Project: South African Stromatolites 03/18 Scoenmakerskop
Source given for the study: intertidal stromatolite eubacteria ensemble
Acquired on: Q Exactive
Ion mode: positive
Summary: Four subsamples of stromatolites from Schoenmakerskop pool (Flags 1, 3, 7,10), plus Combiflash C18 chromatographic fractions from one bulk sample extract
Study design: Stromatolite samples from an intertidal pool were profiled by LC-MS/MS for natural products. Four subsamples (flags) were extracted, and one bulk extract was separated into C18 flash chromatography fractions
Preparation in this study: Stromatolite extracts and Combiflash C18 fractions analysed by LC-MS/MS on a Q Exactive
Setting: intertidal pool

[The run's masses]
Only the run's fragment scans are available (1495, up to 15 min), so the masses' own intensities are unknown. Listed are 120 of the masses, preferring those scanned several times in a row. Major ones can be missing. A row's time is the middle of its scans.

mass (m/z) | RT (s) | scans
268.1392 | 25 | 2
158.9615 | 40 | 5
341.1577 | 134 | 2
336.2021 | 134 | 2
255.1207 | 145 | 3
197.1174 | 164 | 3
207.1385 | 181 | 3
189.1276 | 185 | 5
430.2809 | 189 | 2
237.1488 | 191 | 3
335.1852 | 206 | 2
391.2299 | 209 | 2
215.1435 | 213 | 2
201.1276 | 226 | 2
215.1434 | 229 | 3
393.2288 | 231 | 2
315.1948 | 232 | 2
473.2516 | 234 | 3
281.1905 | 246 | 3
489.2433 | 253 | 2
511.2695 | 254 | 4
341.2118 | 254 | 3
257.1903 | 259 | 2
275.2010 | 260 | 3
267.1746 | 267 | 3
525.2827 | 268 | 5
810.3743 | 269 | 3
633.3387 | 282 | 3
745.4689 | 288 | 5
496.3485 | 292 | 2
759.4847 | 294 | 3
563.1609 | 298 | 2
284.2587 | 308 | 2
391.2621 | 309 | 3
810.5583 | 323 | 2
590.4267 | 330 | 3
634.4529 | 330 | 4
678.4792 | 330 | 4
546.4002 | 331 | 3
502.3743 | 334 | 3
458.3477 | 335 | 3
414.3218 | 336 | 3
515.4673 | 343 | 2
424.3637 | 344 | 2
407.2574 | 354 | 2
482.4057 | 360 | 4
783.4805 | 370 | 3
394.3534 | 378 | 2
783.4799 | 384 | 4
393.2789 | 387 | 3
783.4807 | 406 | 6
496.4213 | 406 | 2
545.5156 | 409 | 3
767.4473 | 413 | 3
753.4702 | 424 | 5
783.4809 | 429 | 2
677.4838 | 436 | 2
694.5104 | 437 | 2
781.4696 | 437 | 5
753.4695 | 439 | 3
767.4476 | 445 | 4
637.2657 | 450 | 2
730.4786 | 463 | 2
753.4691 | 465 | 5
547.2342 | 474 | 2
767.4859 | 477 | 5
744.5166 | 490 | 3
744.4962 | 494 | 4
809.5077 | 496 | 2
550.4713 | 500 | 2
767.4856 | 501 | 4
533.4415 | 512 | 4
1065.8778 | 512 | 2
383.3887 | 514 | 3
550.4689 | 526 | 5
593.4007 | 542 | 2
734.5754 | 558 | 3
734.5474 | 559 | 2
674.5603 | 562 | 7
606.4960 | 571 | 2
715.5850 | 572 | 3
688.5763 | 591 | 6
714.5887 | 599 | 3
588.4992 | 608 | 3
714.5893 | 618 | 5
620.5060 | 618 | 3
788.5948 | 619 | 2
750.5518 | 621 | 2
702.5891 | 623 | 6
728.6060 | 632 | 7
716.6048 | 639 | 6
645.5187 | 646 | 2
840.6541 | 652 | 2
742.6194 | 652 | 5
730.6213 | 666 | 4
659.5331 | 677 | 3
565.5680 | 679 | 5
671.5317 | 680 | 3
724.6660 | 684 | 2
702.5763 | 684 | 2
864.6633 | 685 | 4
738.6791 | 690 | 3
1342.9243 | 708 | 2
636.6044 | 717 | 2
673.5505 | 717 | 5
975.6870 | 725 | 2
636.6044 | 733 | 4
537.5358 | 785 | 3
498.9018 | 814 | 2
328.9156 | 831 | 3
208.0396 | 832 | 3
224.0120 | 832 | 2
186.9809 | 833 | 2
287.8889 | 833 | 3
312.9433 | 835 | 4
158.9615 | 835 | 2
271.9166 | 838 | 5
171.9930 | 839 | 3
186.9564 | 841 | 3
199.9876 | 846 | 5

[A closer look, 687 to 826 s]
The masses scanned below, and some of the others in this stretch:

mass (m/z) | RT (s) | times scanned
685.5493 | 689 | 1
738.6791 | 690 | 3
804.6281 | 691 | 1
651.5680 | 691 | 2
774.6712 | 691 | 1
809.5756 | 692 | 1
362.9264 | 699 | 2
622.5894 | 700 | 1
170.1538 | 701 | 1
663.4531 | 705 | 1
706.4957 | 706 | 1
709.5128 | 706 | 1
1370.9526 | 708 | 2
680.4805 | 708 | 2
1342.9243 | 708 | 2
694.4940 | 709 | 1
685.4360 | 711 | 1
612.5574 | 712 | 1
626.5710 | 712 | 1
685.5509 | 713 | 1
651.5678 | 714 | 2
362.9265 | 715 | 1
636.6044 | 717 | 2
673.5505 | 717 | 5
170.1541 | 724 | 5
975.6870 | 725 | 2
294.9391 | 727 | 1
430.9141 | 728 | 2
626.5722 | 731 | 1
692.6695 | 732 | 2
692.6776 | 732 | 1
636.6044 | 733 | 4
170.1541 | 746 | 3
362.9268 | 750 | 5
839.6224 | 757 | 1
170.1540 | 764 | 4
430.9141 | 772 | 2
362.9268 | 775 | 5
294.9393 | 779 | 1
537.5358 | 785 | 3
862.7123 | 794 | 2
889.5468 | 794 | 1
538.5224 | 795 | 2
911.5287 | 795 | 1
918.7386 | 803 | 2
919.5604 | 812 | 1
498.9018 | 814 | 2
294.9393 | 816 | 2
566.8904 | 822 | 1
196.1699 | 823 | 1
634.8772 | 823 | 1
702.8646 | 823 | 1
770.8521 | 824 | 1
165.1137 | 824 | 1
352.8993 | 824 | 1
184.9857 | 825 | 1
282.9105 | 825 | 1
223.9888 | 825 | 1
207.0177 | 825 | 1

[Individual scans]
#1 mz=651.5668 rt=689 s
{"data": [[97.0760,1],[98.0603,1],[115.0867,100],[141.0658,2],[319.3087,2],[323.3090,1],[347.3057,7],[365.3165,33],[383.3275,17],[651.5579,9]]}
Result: C39H75N2O5+; most likely C39H74N2O5 as [M+H]+. No structure assigned. This scan alone may not settle the call. Estimated probability 0.87.
Peak assignments:
  115.0867 C5H11N2O+
  347.3057 C22H39N2O+
  365.3165 C22H41N2O2+
  383.3275 C22H43N2O3+
Ranked candidates for C39H74N2O5 [M+H]+:
  7% CCCCCCCCC=CCCCCCCCC(=O)OC(CCCCCCCCCCCCC)CC(=O)NC(CCCN)C(=O)O (in silico)
  6% CCCCCCCCC=CCCCCCCCC(=O)OC(CCCCCCCC)CCCCCCC(=O)NC(CCCN)C(=O)O
  87% other

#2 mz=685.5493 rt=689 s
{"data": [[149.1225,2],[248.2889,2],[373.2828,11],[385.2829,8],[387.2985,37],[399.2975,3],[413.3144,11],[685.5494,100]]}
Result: Ranked ion formulas (unconfirmed): C40H74N2NaO5+, score 0.19.

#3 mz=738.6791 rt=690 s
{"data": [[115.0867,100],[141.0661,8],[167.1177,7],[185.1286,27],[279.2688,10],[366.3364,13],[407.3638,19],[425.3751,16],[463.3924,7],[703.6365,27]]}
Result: By mass alone: 141.0661 C6H9N2O2+, 115.0867 C5H11N2O+.

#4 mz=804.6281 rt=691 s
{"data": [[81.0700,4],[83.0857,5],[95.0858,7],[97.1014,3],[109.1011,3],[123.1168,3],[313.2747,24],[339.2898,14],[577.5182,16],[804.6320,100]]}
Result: By mass alone: 123.1168 C9H15+, 109.1011 C8H13+, 97.1014 C7H13+, 95.0858 C7H11+, 83.0857 C6H11+, 81.0700 C6H9+.

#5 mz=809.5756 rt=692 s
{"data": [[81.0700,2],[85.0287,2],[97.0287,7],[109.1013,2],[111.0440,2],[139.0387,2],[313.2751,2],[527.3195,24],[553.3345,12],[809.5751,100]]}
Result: By mass alone: 111.0440 C6H7O2+, 109.1013 C8H13+, 97.0287 C5H5O2+, 85.0287 C4H5O2+, 81.0700 C6H9+.

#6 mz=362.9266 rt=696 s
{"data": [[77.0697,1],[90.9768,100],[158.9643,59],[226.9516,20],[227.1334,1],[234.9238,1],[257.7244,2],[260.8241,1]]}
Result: Reads as salt cluster ion. Estimated probability 0.80.

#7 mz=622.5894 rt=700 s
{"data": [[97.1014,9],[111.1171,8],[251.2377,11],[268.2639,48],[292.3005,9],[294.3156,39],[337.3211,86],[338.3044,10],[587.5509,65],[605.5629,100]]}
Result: Ion C38H76N3O3+; neutral C38H75N3O3, RDBE 3; structure open.
Peak assignments:
  97.1014 C7H13+
  111.1171 C8H15+
  251.2377 C17H31O+
  268.2639 C17H34NO+
  292.3005 C20H38N+
  294.3156 C20H40N+
  337.3211 C21H41N2O+
  338.3044 C21H40NO2+
  587.5509 C38H71N2O2+ (H2O + NH3 lost)
  605.5629 C38H73N2O3+ (NH3 lost)

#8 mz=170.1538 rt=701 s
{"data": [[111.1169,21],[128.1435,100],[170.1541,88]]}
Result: C10H20NO+; most likely C10H19NO as [M+H]+. No structure assigned. Estimated probability 0.92.
Peak assignments:
  111.1169 C8H15+ (C2H5NO lost)
  128.1435 C8H18N+ (C2H2O lost)
  170.1541 C10H20NO+ (precursor)

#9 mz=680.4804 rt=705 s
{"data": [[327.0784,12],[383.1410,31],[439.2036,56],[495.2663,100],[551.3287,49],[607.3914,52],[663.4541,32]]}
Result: [M+NH4]+ of C42H63O4P, probably Tris(2,4-di-tert-butylphenyl)phosphate, CC(C)(C)c1ccc(OP(=O)(Oc2ccc(C(C)(C)C)cc2C(C)(C)C)Oc2ccc(C(C)(C)C)cc2C(C)(C)C)c(C(C)(C)C)c1. Estimated probability 0.84.
Peak assignments:
  327.0784 C18H16O4P+
  383.1410 C22H24O4P+
  439.2036 C26H32O4P+
  495.2663 C30H40O4P+ (C12H27N lost)
  551.3287 C34H48O4P+ (C8H19N lost)
  607.3914 C38H56O4P+ (C4H11N lost)
  663.4541 C42H64O4P+ (NH3 lost)
Ranked candidates for C42H63O4P [M+NH4]+:
  84% Tris(2,4-di-tert-butylphenyl)phosphate, CC(C)(C)c1ccc(OP(=O)(Oc2ccc(C(C)(C)C)cc2C(C)(C)C)Oc2ccc(C(C)(C)C)cc2C(C)(C)C)c(C(C)(C)C)c1
  16% other

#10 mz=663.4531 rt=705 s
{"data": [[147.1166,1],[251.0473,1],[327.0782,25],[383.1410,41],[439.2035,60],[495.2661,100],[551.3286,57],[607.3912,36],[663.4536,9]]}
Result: Appears at about the same time as scan 9, and together they fit one molecule, C42H63O4P, as [M+NH4]+ there and [M+H]+ here. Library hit: Tris(2,4-di-tert-butylphenyl)phosphate; C42H63O4P; [M+H]+; CC(C)(C)c1ccc(OP(=O)(Oc2ccc(C(C)(C)C)cc2C(C)(C)C)Oc2ccc(C(C)(C)C)cc2C(C)(C)C)c(C(C)(C)C)c1. Regioisomers cannot be ruled out by MS2.
Peak assignments:
  383.1410 C22H24O4P+
  439.2035 C26H32O4P+
  495.2661 C30H40O4P+ (C12H24 lost)
  551.3286 C34H48O4P+ (C8H16 lost)
  607.3912 C38H56O4P+ (C4H8 lost)
  663.4536 C42H64O4P+ (precursor)

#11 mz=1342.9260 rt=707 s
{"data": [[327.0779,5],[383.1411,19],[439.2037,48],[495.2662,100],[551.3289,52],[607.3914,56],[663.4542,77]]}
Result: Appears at about the same time as scan 9, and together they fit one molecule, C42H63O4P, as [M+NH4]+ there and [2M+NH4]+ here. The ion is then C84H130NO8P2+.

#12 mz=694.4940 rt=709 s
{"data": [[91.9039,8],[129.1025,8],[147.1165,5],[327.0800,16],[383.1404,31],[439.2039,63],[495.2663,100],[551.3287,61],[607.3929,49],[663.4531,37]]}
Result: Neutral losses: CH5N to 663.4531. By mass alone: 129.1025 C6H13N2O+.

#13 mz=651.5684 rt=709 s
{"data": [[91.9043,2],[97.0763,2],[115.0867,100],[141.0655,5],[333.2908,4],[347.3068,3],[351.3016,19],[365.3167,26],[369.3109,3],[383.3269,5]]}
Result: C39H75N2O5+; most likely C39H74N2O5 as [M+H]+. No structure assigned. Estimated probability 0.93.
Peak assignments:
  115.0867 C5H11N2O+
  141.0655 C6H9N2O2+
  351.3016 C21H39N2O2+
  365.3167 C22H41N2O2+
  383.3269 C22H43N2O3+
Ranked candidates for C39H74N2O5 [M+H]+:
  9% CCCCCCCCC=CCCCCCCCC(=O)OC(CCCCCCCCCCCCC)CC(=O)NC(CCCN)C(=O)O (in silico)
  7% CCCCCCCCC=CCCCCCCCC(=O)OC(CCCCCCCC)CCCCCCC(=O)NC(CCCN)C(=O)O
  84% other

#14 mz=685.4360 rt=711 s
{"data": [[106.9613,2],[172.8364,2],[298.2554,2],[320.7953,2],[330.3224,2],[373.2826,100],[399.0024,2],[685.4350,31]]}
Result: Elutes with scan 9, and together they fit one molecule, C42H63O4P, as [M+NH4]+ there and [M+Na]+ here. The ion is then C42H63NaO4P+.

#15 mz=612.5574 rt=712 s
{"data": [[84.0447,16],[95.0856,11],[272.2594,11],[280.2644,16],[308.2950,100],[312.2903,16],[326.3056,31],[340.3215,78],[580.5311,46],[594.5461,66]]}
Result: C37H74NO5+; most likely C37H73NO5 as [M+H]+. No structure assigned. Estimated probability 0.95.
Peak assignments:
  84.0447 C4H6NO+
  95.0856 C7H11+
  272.2594 C16H34NO2+
  280.2644 C18H34NO+
  308.2950 C20H38NO+
  312.2903 C19H38NO2+
  326.3056 C20H40NO2+
  340.3215 C21H42NO2+
  580.5311 C36H70NO4+ (CH4O lost)
  594.5461 C37H72NO4+ (H2O lost)

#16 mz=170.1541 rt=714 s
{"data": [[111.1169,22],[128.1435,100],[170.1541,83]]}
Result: C10H20NO+; most likely C10H19NO as [M+H]+. No structure assigned. Estimated probability 0.92.
Peak assignments:
  111.1169 C8H15+ (C2H5NO lost)
  128.1435 C8H18N+ (C2H2O lost)
  170.1541 C10H20NO+ (precursor)

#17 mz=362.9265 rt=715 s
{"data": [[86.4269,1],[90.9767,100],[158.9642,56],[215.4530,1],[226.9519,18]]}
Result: Reads as salt cluster ion. Estimated probability 0.80.

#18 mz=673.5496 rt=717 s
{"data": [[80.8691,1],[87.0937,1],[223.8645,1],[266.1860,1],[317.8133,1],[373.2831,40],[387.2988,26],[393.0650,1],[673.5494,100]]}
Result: Comes out with scan 13, and the two masses fit one molecule, C39H74N2O5, as [M+H]+ there and [M+Na]+ here. Tentatively CCCCCC=CCCCCCCCC(=O)OC(CCCCCCCCCC)CCCCCCCC(=O)NC(CCCN)C(=O)O or a related isomer (C39H74N2O5, [M+Na]+). Estimated probability 0.51. Class: Carboxylic acids and derivatives. Another ion of the same compound would help confirm this.
Peak assignments:
  373.2831 C21H38N2NaO2+
  387.2988 C22H40N2NaO2+
  673.5494 C39H74N2NaO5+ (precursor)

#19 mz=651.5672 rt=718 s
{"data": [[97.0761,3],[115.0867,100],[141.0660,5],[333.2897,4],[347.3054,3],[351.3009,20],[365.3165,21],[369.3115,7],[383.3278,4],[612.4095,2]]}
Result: Elutes with scan 18, and the two masses fit one molecule, C39H74N2O5, as [M+Na]+ there and [M+H]+ here. So this ion is probably C39H75N2O5+.
Peak assignments:
  115.0867 C5H11N2O+
  141.0660 C6H9N2O2+
  333.2897 C21H37N2O+
  351.3009 C21H39N2O2+
  365.3165 C22H41N2O2+
  369.3115 C21H41N2O3+
Ranked candidates for C39H74N2O5 [M+H]+:
  9% CCCCCCCCC=CCCCCCCCC(=O)OC(CCCCCCCCCCCCC)CC(=O)NC(CCCN)C(=O)O (in silico)
  7% CCCCCCCCC=CCCCCCCCC(=O)OC(CCCCCCCC)CCCCCCC(=O)NC(CCCN)C(=O)O
  84% other

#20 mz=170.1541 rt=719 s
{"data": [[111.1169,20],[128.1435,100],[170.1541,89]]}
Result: C10H20NO+; most likely C10H19NO as [M+H]+. No structure assigned. Estimated probability 0.92.
Peak assignments:
  111.1169 C8H15+ (C2H5NO lost)
  128.1435 C8H18N+ (C2H2O lost)
  170.1541 C10H20NO+ (precursor)

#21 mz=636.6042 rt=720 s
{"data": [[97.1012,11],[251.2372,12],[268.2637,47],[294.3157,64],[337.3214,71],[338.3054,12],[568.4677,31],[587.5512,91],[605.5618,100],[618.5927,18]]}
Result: Neutral losses: H2O to 618.5927, CH5N to 605.5618. Ranked ion formulas (unconfirmed): C39H78N3O3+, score 0.88. Top candidate: [M+H]+ of C39H77N3O3. Under C39H78N3O3+: assigned product ions: 618.5927 C39H76N3O2+, 605.5618 C38H73N2O3+, 587.5512 C38H71N2O2+, 338.3054 C21H40NO2+, 337.3214 C21H41N2O+, 294.3157 C20H40N+, 268.2637 C17H34NO+, 251.2372 C17H31O+, 97.1012 C7H13+.

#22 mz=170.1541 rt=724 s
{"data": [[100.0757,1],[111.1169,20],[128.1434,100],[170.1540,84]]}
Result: C10H20NO+; most likely C10H19NO as [M+H]+. No structure assigned. Estimated probability 0.92.
Peak assignments:
  111.1169 C8H15+ (C2H5NO lost)
  128.1434 C8H18N+ (C2H2O lost)
  170.1540 C10H20NO+ (precursor)

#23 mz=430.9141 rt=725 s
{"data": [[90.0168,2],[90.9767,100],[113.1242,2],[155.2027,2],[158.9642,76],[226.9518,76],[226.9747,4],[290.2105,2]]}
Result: Reads as salt cluster ion. Estimated probability 0.84.

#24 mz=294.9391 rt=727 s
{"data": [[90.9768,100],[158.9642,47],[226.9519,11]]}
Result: Reads as salt cluster ion. Estimated probability 0.80.

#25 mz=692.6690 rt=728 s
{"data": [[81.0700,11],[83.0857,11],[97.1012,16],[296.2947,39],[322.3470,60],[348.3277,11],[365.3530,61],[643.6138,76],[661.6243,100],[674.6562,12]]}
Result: By mass alone: 97.1012 C7H13+, 83.0857 C6H11+, 81.0700 C6H9+.

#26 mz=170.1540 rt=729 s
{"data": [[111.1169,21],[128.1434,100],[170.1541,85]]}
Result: C10H20NO+; most likely C10H19NO as [M+H]+. No structure assigned. Estimated probability 0.92.
Peak assignments:
  111.1169 C8H15+ (C2H5NO lost)
  128.1434 C8H18N+ (C2H2O lost)
  170.1541 C10H20NO+ (precursor)

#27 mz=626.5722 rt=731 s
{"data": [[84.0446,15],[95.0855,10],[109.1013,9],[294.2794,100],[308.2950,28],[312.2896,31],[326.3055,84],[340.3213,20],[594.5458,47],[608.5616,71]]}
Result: Likely the lipid Cer 38:1;O4 (C38H75NO5, [M+H]+). Estimated probability 0.89.
Peak assignments:
  84.0446 C4H6NO+
  95.0855 C7H11+
  109.1013 C8H13+
  294.2794 C19H36NO+
  308.2950 C20H38NO+
  312.2896 C19H38NO2+
  326.3055 C20H40NO2+
  340.3213 C21H42NO2+
  594.5458 C37H72NO4+ (CH4O lost)
  608.5616 C38H74NO4+ (H2O lost)

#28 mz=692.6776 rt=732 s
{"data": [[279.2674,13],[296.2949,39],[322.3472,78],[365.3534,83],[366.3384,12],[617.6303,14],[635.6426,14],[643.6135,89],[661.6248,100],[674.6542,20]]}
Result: No annotation.

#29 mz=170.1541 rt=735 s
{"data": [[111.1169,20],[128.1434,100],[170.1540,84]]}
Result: C10H20NO+; most likely C10H19NO as [M+H]+. No structure assigned. Estimated probability 0.92.
Peak assignments:
  111.1169 C8H15+ (C2H5NO lost)
  128.1434 C8H18N+ (C2H2O lost)
  170.1540 C10H20NO+ (precursor)

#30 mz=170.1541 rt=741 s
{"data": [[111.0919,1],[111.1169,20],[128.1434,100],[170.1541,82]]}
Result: C10H20NO+; most likely C10H19NO as [M+H]+. No structure assigned. Estimated probability 0.90.
Peak assignments:
  111.1169 C8H15+ (C2H5NO lost)
  128.1434 C8H18N+ (C2H2O lost)
  170.1541 C10H20NO+ (precursor)

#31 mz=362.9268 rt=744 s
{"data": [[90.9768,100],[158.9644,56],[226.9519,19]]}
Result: Reads as salt cluster ion. Estimated probability 0.80.

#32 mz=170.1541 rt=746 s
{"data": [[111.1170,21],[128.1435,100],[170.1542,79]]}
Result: C10H20NO+; most likely C10H19NO as [M+H]+. No structure assigned. Estimated probability 0.92.
Peak assignments:
  111.1170 C8H15+ (C2H5NO lost)
  128.1435 C8H18N+ (C2H2O lost)
  170.1542 C10H20NO+ (precursor)

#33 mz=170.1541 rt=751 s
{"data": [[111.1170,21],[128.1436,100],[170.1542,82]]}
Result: C10H20NO+; most likely C10H19NO as [M+H]+. No structure assigned. Estimated probability 0.92.
Peak assignments:
  111.1170 C8H15+ (C2H5NO lost)
  128.1436 C8H18N+ (C2H2O lost)
  170.1542 C10H20NO+ (precursor)

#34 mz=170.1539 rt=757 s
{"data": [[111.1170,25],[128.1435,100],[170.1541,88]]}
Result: C10H20NO+; most likely C10H19NO as [M+H]+. No structure assigned. Estimated probability 0.92.
Peak assignments:
  111.1170 C8H15+ (C2H5NO lost)
  128.1435 C8H18N+ (C2H2O lost)
  170.1541 C10H20NO+ (precursor)

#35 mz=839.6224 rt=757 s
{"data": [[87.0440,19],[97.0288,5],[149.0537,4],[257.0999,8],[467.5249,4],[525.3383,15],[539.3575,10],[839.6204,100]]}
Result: By mass alone: 97.0288 C5H5O2+, 87.0440 C4H7O2+.

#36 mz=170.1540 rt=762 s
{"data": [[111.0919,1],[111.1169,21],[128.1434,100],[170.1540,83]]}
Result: C10H20NO+; most likely C10H19NO as [M+H]+. No structure assigned. Estimated probability 0.90.
Peak assignments:
  111.1169 C8H15+ (C2H5NO lost)
  128.1434 C8H18N+ (C2H2O lost)
  170.1540 C10H20NO+ (precursor)

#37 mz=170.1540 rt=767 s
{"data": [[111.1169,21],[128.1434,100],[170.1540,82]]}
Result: C10H20NO+; most likely C10H19NO as [M+H]+. No structure assigned. Estimated probability 0.92.
Peak assignments:
  111.1169 C8H15+ (C2H5NO lost)
  128.1434 C8H18N+ (C2H2O lost)
  170.1540 C10H20NO+ (precursor)

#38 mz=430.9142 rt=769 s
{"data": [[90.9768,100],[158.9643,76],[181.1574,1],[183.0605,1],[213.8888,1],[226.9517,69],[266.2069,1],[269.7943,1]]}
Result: Reads as salt cluster ion. Estimated probability 0.84.

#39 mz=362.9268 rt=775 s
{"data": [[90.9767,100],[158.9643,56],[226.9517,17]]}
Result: Reads as salt cluster ion. Estimated probability 0.80.

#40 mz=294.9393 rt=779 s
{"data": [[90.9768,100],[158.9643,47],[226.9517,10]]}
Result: Reads as salt cluster ion. Estimated probability 0.80.

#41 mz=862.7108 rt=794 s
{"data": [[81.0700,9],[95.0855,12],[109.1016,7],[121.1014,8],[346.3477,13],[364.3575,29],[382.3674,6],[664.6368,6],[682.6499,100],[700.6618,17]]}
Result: A weak lead: HexCer 46:3;O3, C52H97NO9, [M+H-H2O]+. Estimated probability 0.93.
Peak assignments:
  81.0700 C6H9+
  95.0855 C7H11+
  109.1016 C8H13+
  121.1014 C9H13+
  346.3477 C24H44N+
  364.3575 C24H46NO+
  382.3674 C24H48NO2+
  682.6499 C46H84NO2+ (C6H12O6 lost)
  700.6618 C46H86NO3+ (C6H10O5 lost)

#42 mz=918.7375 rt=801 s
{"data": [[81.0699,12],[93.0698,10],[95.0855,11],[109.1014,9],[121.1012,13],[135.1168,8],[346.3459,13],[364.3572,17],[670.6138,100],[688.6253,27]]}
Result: By mass alone: 135.1168 C10H15+, 121.1012 C9H13+, 109.1014 C8H13+, 95.0855 C7H11+, 93.0698 C7H9+, 81.0699 C6H9+.

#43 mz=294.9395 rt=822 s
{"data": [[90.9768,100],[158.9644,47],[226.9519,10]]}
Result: Reads as salt cluster ion. Estimated probability 0.80.

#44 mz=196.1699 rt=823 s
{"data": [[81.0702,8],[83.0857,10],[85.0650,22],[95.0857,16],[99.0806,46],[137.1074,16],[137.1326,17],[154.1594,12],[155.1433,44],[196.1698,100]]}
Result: Ion formula C12H22NO+; adduct and structure open. Estimated probability 0.93.
Peak assignments:
  81.0702 C6H9+ (C6H13NO lost)
  83.0857 C6H11+ (C6H11NO lost)
  85.0650 C5H9O+ (C7H13N lost)
  95.0857 C7H11+ (C5H11NO lost)
  99.0806 C6H11O+ (C6H11N lost)
  137.1326 C10H17+ (C2H5NO lost)
  154.1594 C10H20N+ (C2H2O lost)
  155.1433 C10H19O+ (C2H3N lost)
  196.1698 C12H22NO+ (precursor)

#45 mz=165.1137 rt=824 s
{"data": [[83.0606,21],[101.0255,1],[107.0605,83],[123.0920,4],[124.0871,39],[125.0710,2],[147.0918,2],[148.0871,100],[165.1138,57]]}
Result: Ion formula C8H13N4+; adduct and structure open. Estimated probability 1.00.
Peak assignments:
  83.0606 C4H7N2+ (C4H6N2 lost)
  107.0605 C6H7N2+ (C2H6N2 lost)
  123.0920 C7H11N2+ (CH2N2 lost)
  124.0871 C6H10N3+ (C2H3N lost)
  148.0871 C8H10N3+ (NH3 lost)
  165.1138 C8H13N4+ (precursor)

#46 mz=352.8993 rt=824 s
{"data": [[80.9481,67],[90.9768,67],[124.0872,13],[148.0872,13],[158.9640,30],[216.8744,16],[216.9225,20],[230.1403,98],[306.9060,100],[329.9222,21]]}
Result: Reads as inorganic or metal-containing ion. Estimated probability 0.80.

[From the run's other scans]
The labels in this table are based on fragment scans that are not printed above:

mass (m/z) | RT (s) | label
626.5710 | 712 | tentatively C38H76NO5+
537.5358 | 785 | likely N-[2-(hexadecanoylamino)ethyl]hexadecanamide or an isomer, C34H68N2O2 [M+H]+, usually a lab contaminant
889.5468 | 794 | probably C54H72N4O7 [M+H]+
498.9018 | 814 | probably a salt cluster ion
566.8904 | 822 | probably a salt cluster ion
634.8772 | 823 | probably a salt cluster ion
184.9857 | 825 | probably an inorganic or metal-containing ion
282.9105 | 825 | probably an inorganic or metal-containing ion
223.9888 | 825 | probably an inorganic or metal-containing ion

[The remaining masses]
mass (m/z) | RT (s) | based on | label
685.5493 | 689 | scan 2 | not assigned
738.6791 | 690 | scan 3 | not assigned
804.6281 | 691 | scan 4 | not assigned
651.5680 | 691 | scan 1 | probably C39H74N2O5 [M+H]+
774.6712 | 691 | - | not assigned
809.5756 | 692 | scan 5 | not assigned
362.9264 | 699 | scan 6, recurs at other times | probably a salt cluster ion (perhaps background, or a peak's tail)
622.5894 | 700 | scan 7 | C38H76N3O3+
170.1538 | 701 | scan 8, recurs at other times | probably C10H19NO [M+H]+ (perhaps background, or a peak's tail)
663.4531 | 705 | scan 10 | putatively Tris(2,4-di-tert-butylphenyl)phosphate, C42H63O4P [M+H]+, usually a lab contaminant
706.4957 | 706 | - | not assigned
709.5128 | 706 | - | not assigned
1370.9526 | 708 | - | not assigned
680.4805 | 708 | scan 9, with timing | probably [M+NH4]+ of the molecule that gives 663.4531 (putatively Tris(2,4-di-tert-butylphenyl)phosphate), usually a lab contaminant
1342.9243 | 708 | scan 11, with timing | probably [2M+NH4]+ of the molecule that gives 663.4531 (putatively Tris(2,4-di-tert-butylphenyl)phosphate), usually a lab contaminant
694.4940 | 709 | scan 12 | not assigned
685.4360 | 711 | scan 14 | probably C42H63NaO4P+
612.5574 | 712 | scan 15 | probably C37H73NO5 [M+H]+
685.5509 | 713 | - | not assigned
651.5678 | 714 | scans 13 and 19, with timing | probably [M+H]+ of the molecule that gives 673.5505 (C39H74N2O5)
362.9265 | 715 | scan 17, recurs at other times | probably a salt cluster ion (perhaps background, or a peak's tail)
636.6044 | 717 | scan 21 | not assigned
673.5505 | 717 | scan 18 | tentatively CCCCCC=CCCCCCCCC(=O)OC(CCCCCCCCCC)CCCCCCCC(=O)NC(CCCN)C(=O)O or an isomer, C39H74N2O5 [M+Na]+
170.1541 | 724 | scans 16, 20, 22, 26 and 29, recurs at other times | probably C10H19NO [M+H]+ (perhaps background, or a peak's tail)
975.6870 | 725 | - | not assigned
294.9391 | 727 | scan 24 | probably a salt cluster ion
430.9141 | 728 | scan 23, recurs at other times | probably a salt cluster ion (perhaps background, or a peak's tail)
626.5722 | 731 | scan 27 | likely Cer 38:1;O4, C38H75NO5 [M+H]+
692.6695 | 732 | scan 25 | not assigned
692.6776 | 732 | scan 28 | not assigned
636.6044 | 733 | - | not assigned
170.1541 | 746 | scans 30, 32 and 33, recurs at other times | probably C10H19NO [M+H]+ (perhaps background, or a peak's tail)
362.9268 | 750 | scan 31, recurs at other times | probably a salt cluster ion (perhaps background, or a peak's tail)
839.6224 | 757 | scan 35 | not assigned
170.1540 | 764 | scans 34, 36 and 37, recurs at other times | probably C10H19NO [M+H]+ (perhaps background, or a peak's tail)
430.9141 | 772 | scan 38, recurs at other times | probably a salt cluster ion (perhaps background, or a peak's tail)
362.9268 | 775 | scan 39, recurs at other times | probably a salt cluster ion (perhaps background, or a peak's tail)
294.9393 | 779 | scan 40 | probably a salt cluster ion
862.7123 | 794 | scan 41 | tentatively HexCer 46:3;O3, C52H97NO9 [M+H-H2O]+
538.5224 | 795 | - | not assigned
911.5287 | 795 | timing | probably [M+Na]+ of the molecule that gives 889.5468 (C54H72N4O7)
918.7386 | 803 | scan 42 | not assigned
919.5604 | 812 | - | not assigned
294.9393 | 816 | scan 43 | probably a salt cluster ion
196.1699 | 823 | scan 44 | C12H22NO+
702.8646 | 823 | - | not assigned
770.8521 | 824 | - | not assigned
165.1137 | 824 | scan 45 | C8H13N4+
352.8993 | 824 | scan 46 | probably an inorganic or metal-containing ion
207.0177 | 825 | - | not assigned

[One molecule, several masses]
- At 705 s, 3 masses probably come from one molecule, putatively Tris(2,4-di-tert-butylphenyl)phosphate (C42H63O4P), usually a lab contaminant: 663.4531 [M+H]+, 680.4805 [M+NH4]+ and 1342.9243 [2M+NH4]+.
- At 717 s, 2 masses probably come from one molecule, tentatively CCCCCC=CCCCCCCCC(=O)OC(CCCCCCCCCC)CCCCCCCC(=O)NC(CCCN)C(=O)O or an isomer (C39H74N2O5): 673.5505 [M+Na]+ and 651.5678 [M+H]+.
- At 794 s, 2 masses probably come from one molecule, C54H72N4O7: 889.5468 [M+H]+ and 911.5287 [M+Na]+.